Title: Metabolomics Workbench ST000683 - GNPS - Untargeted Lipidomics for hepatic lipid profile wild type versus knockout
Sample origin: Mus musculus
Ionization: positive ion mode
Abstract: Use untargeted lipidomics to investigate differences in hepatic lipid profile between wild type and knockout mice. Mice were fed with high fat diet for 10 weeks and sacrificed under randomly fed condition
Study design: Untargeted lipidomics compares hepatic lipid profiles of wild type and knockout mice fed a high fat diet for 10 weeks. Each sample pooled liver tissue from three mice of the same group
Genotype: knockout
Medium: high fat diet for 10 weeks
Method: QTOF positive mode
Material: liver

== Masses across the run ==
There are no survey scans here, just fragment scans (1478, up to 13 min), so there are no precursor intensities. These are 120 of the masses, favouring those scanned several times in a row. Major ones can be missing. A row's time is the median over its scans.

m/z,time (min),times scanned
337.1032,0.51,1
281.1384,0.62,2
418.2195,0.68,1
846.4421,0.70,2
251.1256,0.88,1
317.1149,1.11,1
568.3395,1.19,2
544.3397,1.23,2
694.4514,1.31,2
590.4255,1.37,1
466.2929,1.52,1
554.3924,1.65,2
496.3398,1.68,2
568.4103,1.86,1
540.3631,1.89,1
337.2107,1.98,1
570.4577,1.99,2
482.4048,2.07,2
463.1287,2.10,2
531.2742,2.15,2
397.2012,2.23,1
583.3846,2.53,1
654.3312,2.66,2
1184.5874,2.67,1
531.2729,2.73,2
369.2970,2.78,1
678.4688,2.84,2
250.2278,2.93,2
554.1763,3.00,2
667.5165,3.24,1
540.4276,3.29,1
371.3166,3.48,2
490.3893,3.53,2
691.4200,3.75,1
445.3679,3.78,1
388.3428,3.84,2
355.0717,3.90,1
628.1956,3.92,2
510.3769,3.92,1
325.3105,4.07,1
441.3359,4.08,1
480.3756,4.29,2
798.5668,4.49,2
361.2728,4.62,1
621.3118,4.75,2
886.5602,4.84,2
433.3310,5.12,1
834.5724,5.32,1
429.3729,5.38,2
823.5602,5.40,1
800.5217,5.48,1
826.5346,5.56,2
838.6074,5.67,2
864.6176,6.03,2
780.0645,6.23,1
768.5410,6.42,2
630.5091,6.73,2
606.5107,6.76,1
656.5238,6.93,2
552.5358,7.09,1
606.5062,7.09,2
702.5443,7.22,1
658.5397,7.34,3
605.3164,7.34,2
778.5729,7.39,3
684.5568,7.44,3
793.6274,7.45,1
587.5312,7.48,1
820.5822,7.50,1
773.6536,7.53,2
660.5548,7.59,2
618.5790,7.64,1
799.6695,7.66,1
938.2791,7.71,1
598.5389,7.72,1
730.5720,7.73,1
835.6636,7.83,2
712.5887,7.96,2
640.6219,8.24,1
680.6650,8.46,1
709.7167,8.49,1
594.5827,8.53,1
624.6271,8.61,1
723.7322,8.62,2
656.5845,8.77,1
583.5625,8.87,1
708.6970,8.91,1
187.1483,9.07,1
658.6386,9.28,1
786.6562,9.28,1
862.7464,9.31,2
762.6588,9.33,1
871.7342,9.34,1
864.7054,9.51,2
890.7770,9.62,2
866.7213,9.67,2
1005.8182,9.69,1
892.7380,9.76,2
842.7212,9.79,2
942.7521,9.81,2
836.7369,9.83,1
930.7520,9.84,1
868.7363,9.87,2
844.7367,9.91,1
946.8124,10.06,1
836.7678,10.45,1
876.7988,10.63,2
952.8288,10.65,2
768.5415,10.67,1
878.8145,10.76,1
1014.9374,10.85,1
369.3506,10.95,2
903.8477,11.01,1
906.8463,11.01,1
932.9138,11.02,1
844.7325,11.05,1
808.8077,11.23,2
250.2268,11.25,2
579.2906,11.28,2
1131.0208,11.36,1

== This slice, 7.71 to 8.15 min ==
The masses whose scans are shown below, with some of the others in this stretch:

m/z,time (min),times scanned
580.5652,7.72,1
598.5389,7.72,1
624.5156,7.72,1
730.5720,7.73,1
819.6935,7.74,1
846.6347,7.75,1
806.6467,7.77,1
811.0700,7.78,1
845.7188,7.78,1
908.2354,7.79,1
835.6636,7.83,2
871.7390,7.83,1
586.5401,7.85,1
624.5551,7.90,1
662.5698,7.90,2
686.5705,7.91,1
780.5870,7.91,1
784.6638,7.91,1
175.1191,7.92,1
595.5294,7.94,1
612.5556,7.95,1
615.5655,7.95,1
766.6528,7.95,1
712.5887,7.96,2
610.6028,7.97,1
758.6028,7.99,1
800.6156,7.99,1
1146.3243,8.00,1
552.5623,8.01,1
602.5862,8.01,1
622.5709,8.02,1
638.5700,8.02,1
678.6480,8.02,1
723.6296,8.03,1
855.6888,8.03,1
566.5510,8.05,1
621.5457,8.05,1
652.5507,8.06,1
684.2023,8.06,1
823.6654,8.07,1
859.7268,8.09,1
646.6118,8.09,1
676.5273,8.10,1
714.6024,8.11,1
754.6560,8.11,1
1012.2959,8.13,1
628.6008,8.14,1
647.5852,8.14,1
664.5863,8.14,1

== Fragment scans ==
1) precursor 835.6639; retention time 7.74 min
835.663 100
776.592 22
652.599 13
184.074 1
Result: Lipid SM 42:2;O2 (C47H93N2O6P, [M+Na]+); chains and positions are not fixed.
Annotated peaks:
- m/z 776.592 C44H84NNaO6P+ (loss of C3H9N)
- m/z 835.663 C47H93N2NaO6P+ precursor

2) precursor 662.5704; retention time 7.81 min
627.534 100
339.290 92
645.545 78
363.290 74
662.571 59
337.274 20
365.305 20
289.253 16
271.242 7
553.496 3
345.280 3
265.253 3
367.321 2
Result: The fragments point to diacylglycerol: DG 18:1_20:3, C41H72O5, [M+NH4]+.
Annotated peaks:
- m/z 271.242 C20H31+
- m/z 289.253 C20H33O+
- m/z 337.274 C21H37O3+
- m/z 339.290 C21H39O3+
- m/z 363.290 C23H39O3+
- m/z 365.305 C23H41O3+
- m/z 627.534 C41H71O4+ (loss of H2O + NH3)
- m/z 645.545 C41H73O5+ (loss of NH3)
- m/z 662.571 C41H76NO5+ precursor

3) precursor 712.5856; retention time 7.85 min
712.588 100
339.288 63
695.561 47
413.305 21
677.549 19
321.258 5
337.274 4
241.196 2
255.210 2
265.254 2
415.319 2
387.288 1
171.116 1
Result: diacylglycerol; DG 18:1_24:6; C45H74O5; [M+NH4]+.
Annotated peaks:
- m/z 321.258 C24H33+
- m/z 337.274 C21H37O3+
- m/z 339.288 C21H39O3+
- m/z 413.305 C27H41O3+
- m/z 677.549 C45H73O4+ (loss of H2O + NH3)
- m/z 695.561 C45H75O5+ (loss of NH3)
- m/z 712.588 C45H78NO5+ precursor

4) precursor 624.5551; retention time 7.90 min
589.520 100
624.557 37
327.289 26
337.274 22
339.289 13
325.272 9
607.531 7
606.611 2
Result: diacylglycerol; DG 35:2; C38H70O5; [M+NH4]+. Only the total of carbons and double bonds is known.
Annotated peaks:
- m/z 325.272 C20H37O3+
- m/z 327.289 C20H39O3+
- m/z 337.274 C21H37O3+
- m/z 339.289 C21H39O3+
- m/z 589.520 C38H69O4+ (loss of H2O + NH3)
- m/z 607.531 C38H71O5+ (loss of NH3)
- m/z 624.557 C38H74NO5+ precursor

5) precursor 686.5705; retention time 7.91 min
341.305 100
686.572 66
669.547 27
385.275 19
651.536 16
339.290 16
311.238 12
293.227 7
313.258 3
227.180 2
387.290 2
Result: Lipid: DG 18:0_22:6 (C43H72O5, [M+NH4]+).
Annotated peaks:
- m/z 293.227 C22H29+
- m/z 311.238 C22H31O+
- m/z 339.290 C21H39O3+
- m/z 341.305 C21H41O3+
- m/z 385.275 C25H37O3+
- m/z 651.536 C43H71O4+ (loss of H2O + NH3)
- m/z 669.547 C43H73O5+ (loss of NH3)
- m/z 686.572 C43H76NO5+ precursor

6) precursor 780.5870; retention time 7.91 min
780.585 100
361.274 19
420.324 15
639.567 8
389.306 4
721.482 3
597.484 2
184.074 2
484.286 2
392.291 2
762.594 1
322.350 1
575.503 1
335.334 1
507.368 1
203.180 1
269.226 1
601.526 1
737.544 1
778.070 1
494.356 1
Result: Ion formula C45H83NO7P+; adduct and structure open. Class: Glycerophospholipids.
Annotated peaks:
- m/z 203.180 C15H23+
- m/z 361.274 C23H37O3+
- m/z 389.306 C25H41O3+
- m/z 575.503 C37H67O4+
- m/z 639.567 C43H75O3+ (loss of C2H8NO4P)
- m/z 780.585 C45H83NO7P+ precursor

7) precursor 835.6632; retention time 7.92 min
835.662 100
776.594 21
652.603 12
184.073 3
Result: Lipid SM 42:2;O2 (C47H93N2O6P, [M+Na]+); chains and positions are not fixed.
Annotated peaks:
- m/z 776.594 C44H84NNaO6P+ (loss of C3H9N)
- m/z 835.662 C47H93N2NaO6P+ precursor

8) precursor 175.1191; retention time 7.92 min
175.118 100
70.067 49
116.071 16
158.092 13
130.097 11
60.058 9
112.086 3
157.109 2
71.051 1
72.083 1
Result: Putatively Arginine (C6H14N4O2, [M+H]+): N=C(N)NCCCC(N)C(=O)O. (Organic acids and derivatives / Carboxylic acids and derivatives).
Annotated peaks:
- m/z 112.086 C5H10N3+ (loss of CH5NO2)
- m/z 116.071 C5H10NO2+ (loss of CH5N3)
- m/z 130.097 C5H12N3O+ (loss of CH3NO)
- m/z 157.109 C6H13N4O+ (loss of H2O)
- m/z 158.092 C6H12N3O2+ (loss of NH3)
- m/z 175.118 C6H15N4O2+ precursor

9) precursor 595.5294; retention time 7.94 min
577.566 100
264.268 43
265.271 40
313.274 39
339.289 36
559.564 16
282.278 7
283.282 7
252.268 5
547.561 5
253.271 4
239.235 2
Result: Ion formula probably C37H71O5+. Much of the strong signal is not assigned to this ion.

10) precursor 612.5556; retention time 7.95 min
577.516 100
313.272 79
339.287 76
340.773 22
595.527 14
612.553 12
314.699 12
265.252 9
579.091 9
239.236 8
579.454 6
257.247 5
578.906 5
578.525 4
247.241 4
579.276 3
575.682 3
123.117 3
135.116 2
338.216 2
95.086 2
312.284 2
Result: DG 16:0_18:1, C37H70O5, [M+NH4]+; diacylglycerol by its class-specific fragments.
Annotated peaks:
- m/z 239.236 C16H31O+
- m/z 247.241 C18H31+
- m/z 257.247 C16H33O2+
- m/z 265.252 C18H33O+
- m/z 313.272 C19H37O3+
- m/z 339.287 C21H39O3+
- m/z 577.516 C37H69O4+ (loss of H2O + NH3)
- m/z 595.527 C37H71O5+ (loss of NH3)
- m/z 612.553 C37H74NO5+ precursor

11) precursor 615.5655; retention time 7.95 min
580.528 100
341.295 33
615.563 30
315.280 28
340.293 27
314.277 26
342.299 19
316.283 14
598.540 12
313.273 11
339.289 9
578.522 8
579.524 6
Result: Mass differences fit NH3 to 598.540, H2O + NH3 to 580.528. No confident formula. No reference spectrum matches.

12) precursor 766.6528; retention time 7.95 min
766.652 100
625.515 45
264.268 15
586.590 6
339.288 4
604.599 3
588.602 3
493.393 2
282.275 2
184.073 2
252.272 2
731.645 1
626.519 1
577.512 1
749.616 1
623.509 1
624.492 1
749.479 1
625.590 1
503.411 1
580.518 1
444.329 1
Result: Ion formula probably C46H88NO7+.

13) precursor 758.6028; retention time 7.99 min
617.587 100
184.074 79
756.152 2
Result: Ion formula probably C43H85NO7P+. Class: Glycerophospholipids.
Annotated peaks:
- m/z 184.074 C5H15NO4P+
- m/z 617.587 C41H77O3+ (loss of C2H8NO4P)

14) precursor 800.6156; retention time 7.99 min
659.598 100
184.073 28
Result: Ion formula C45H87NO8P+; adduct and structure open. Class: Glycerophospholipids.
Annotated peaks:
- m/z 184.073 C5H15NO4P+
- m/z 659.598 C43H79O4+ (loss of C2H8NO4P)

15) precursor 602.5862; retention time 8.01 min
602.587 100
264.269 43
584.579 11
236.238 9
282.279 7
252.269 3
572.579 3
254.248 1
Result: Ion formula C40H76NO2+; adduct and structure open. Class: Sphingolipids.
Annotated peaks:
- m/z 236.238 C16H30N+
- m/z 252.269 C17H34N+
- m/z 264.269 C18H34N+
- m/z 282.279 C18H36NO+
- m/z 572.579 C39H74NO+ (loss of CH2O)
- m/z 584.579 C40H74NO+ (loss of H2O)
- m/z 602.587 C40H76NO2+ precursor

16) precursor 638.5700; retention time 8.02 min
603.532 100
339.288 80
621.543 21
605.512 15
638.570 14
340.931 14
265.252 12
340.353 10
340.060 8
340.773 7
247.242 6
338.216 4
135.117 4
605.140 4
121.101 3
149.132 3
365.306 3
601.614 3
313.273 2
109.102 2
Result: Lipid: DG 18:1_18:1 (C39H72O5, [M+NH4]+).
Annotated peaks:
- m/z 247.242 C18H31+
- m/z 265.252 C18H33O+
- m/z 339.288 C21H39O3+
- m/z 603.532 C39H71O4+ (loss of H2O + NH3)
- m/z 621.543 C39H73O5+ (loss of NH3)
- m/z 638.570 C39H76NO5+ precursor

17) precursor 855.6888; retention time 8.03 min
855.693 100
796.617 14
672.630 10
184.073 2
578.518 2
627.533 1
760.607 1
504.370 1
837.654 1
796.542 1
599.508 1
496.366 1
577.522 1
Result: Probably SM 42:0;O3, C47H97N2O7P, as [M+Na]+.
Annotated peaks:
- m/z 578.518 C36H68NO4+
- m/z 796.617 C44H88NNaO7P+ (loss of C3H9N)
- m/z 855.693 C47H97N2NaO7P+ precursor

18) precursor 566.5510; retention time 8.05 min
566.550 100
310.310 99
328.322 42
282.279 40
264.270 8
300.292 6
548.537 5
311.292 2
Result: Likely formula C36H71NO3 ([M+H]+, ion C36H72NO3+). Class: Fatty Acyls.
Candidates for C36H71NO3 [M+H]+, with the chance of each:
- N-hexadecanoyl-N-(2-hydroxyethyl)octadecanamide, CCCCCCCCCCCCCCCCCC(=O)N(CCO)C(=O)CCCCCCCCCCCCCCC: 0.06
- CCCCCCCCCCCCCCCCCC(=O)NCCOC(=O)CCCCCCCCCCCCCCC (in silico): 0.03
- CCCCCCCCCCCCCCCCCC(=O)OCCNC(=O)CCCCCCCCCCCCCCC (in silico): 0.03
- something else: 0.88
Annotated peaks:
- m/z 264.270 C18H34N+
- m/z 282.279 C18H36NO+
- m/z 300.292 C18H38NO2+
- m/z 310.310 C20H40NO+
- m/z 328.322 C20H42NO2+
- m/z 548.537 C36H70NO2+ (loss of H2O)
- m/z 566.550 C36H72NO3+ precursor

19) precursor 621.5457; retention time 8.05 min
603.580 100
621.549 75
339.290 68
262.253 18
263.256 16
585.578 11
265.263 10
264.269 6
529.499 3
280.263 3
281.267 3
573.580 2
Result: Comes out with scan 16, and together they fit one molecule, C39H72O5, as [M+NH4]+ there and [M+H]+ here. The ion is then C39H73O5+.

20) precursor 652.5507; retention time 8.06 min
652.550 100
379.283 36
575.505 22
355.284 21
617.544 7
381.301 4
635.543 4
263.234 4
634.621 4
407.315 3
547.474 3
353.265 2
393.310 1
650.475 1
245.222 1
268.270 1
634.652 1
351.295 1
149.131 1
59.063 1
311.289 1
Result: Ion formula probably C39H74NO6+.
Annotated peaks:
- m/z 355.284 C21H39O4+
- m/z 379.283 C23H39O4+
- m/z 381.301 C23H41O4+
- m/z 407.315 C25H43O4+
- m/z 547.474 C35H63O4+ (loss of C4H11NO2)
- m/z 575.505 C37H67O4+ (loss of C2H7NO2)
- m/z 652.550 C39H74NO6+ precursor

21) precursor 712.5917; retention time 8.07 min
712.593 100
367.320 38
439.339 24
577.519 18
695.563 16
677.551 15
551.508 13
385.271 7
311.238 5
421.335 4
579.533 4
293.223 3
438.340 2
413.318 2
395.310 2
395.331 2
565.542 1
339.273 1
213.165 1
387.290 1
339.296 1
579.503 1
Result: Mass differences fit NH3 to 695.563. No confident formula. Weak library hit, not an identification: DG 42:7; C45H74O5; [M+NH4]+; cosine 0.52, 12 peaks.

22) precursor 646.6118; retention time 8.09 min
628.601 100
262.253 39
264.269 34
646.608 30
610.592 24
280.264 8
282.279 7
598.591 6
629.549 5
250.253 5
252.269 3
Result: ceramide; Cer 42:3;O2; C42H79NO3; [M+H]+.
Annotated peaks:
- m/z 250.253 C17H32N+
- m/z 262.253 C18H32N+
- m/z 264.269 C18H34N+
- m/z 280.264 C18H34NO+
- m/z 282.279 C18H36NO+
- m/z 598.591 C41H76NO+ (loss of CH4O2)
- m/z 610.592 C42H76NO+ (loss of 2 H2O)
- m/z 628.601 C42H78NO2+ (loss of H2O)
- m/z 646.608 C42H80NO3+ precursor

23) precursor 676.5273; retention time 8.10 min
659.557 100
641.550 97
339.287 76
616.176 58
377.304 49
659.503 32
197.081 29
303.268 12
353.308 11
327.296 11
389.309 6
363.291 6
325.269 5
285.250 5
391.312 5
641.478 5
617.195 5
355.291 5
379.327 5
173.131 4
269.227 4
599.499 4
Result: Ion formula C39H75KNO5+; adduct and structure open. Another ion of the same compound would help confirm this.

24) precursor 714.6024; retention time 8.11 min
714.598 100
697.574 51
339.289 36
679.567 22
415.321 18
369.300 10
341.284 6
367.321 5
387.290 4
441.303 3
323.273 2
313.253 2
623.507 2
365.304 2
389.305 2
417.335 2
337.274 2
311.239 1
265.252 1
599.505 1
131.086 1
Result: DG 18:1_24:5, C45H76O5, [M+NH4]+; diacylglycerol by its class-specific fragments.
Annotated peaks:
- m/z 313.253 C22H33O+
- m/z 323.273 C24H35+
- m/z 339.289 C21H39O3+
- m/z 341.284 C24H37O+
- m/z 365.304 C23H41O3+
- m/z 367.321 C23H43O3+
- m/z 369.300 C22H41O4+
- m/z 387.290 C25H39O3+
- m/z 415.321 C27H43O3+
- m/z 679.567 C45H75O4+ (loss of H2O + NH3)
- m/z 697.574 C45H77O5+ (loss of NH3)
- m/z 714.598 C45H80NO5+ precursor

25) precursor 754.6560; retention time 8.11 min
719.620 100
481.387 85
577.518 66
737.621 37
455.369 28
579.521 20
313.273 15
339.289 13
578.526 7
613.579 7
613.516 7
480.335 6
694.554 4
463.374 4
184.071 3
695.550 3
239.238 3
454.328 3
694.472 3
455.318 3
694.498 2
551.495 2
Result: Mass differences fit H2O + NH3 to 719.620. Candidate ion formulas, none certain: C45H88NO7+, score 0.59. If right, neutral C45H87NO7, [M+H]+. Assuming C45H88NO7+: assigned product ions: 719.620 C45H83O6+, 613.579 C38H77O5+, 577.518 C37H69O4+, 481.387 C29H53O5+, 455.369 C27H51O5+, 339.289 C21H39O3+, 313.273 C19H37O3+. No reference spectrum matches.

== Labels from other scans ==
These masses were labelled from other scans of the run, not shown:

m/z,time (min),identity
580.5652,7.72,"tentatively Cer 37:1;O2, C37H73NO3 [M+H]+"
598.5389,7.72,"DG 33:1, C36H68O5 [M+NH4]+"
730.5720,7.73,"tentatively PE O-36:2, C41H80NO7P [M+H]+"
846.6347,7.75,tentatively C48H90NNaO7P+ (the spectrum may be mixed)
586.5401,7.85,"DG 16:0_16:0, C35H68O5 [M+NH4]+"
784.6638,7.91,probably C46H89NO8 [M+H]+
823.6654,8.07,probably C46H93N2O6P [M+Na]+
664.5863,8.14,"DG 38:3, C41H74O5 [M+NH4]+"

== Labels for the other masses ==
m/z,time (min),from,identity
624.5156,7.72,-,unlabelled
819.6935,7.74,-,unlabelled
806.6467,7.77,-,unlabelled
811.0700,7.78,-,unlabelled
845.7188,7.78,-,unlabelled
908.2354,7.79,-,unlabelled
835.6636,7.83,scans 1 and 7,"SM 42:2;O2, C47H93N2O6P [M+Na]+"
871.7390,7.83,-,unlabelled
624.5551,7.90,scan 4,"DG 35:2, C38H70O5 [M+NH4]+"
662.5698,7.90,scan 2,"DG 18:1_20:3, C41H72O5 [M+NH4]+"
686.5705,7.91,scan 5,"DG 18:0_22:6, C43H72O5 [M+NH4]+"
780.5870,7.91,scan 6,C45H83NO7P+
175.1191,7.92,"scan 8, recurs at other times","putatively Arginine, C6H14N4O2 [M+H]+ (perhaps background, or a peak's tail)"
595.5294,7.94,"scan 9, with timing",probably [M+H]+ of the molecule that gives 612.5556 (DG 16:0_18:1)
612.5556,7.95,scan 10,"DG 16:0_18:1, C37H70O5 [M+NH4]+"
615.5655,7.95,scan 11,unlabelled
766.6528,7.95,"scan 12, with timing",probably [M+H-H2O]+ of the molecule that gives 784.6638 (C46H89NO8)
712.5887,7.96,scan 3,"DG 18:1_24:6, C45H74O5 [M+NH4]+"
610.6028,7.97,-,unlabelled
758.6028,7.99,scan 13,tentatively C43H85NO7P+
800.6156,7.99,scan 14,C45H87NO8P+
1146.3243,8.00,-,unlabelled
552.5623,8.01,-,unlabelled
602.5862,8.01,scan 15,C40H76NO2+
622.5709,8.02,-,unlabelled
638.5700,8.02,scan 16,"DG 18:1_18:1, C39H72O5 [M+NH4]+"
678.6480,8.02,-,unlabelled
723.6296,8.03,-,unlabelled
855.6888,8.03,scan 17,"likely SM 42:0;O3, C47H97N2O7P [M+Na]+"
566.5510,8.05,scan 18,probably C36H71NO3 [M+H]+
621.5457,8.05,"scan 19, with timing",probably [M+H]+ of the molecule that gives 638.5700 (DG 18:1_18:1)
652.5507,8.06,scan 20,tentatively C39H74NO6+
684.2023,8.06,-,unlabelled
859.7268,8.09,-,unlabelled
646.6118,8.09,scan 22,"Cer 42:3;O2, C42H79NO3 [M+H]+"
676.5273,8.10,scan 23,probably C39H75KNO5+
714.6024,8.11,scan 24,"DG 18:1_24:5, C45H76O5 [M+NH4]+"
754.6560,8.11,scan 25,unlabelled
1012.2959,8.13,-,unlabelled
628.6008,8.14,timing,probably [M+H-H2O]+ of the molecule that gives 646.6118 (Cer 42:3;O2)
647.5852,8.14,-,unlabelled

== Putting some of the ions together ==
- At 7.91 min, 2 masses probably come from one molecule, C46H89NO8: 784.6638 [M+H]+ and 766.6528 [M+H-H2O]+.
- At 7.95 min, 2 masses probably come from one molecule, DG 16:0_18:1 (C37H70O5): 612.5556 [M+NH4]+ and 595.5294 [M+H]+.
- At 8.02 min, 2 masses probably come from one molecule, DG 18:1_18:1 (C39H72O5): 638.5700 [M+NH4]+ and 621.5457 [M+H]+.
- At 8.09 min, 2 masses probably come from one molecule, Cer 42:3;O2 (C42H79NO3): 646.6118 [M+H]+ and 628.6008 [M+H-H2O]+.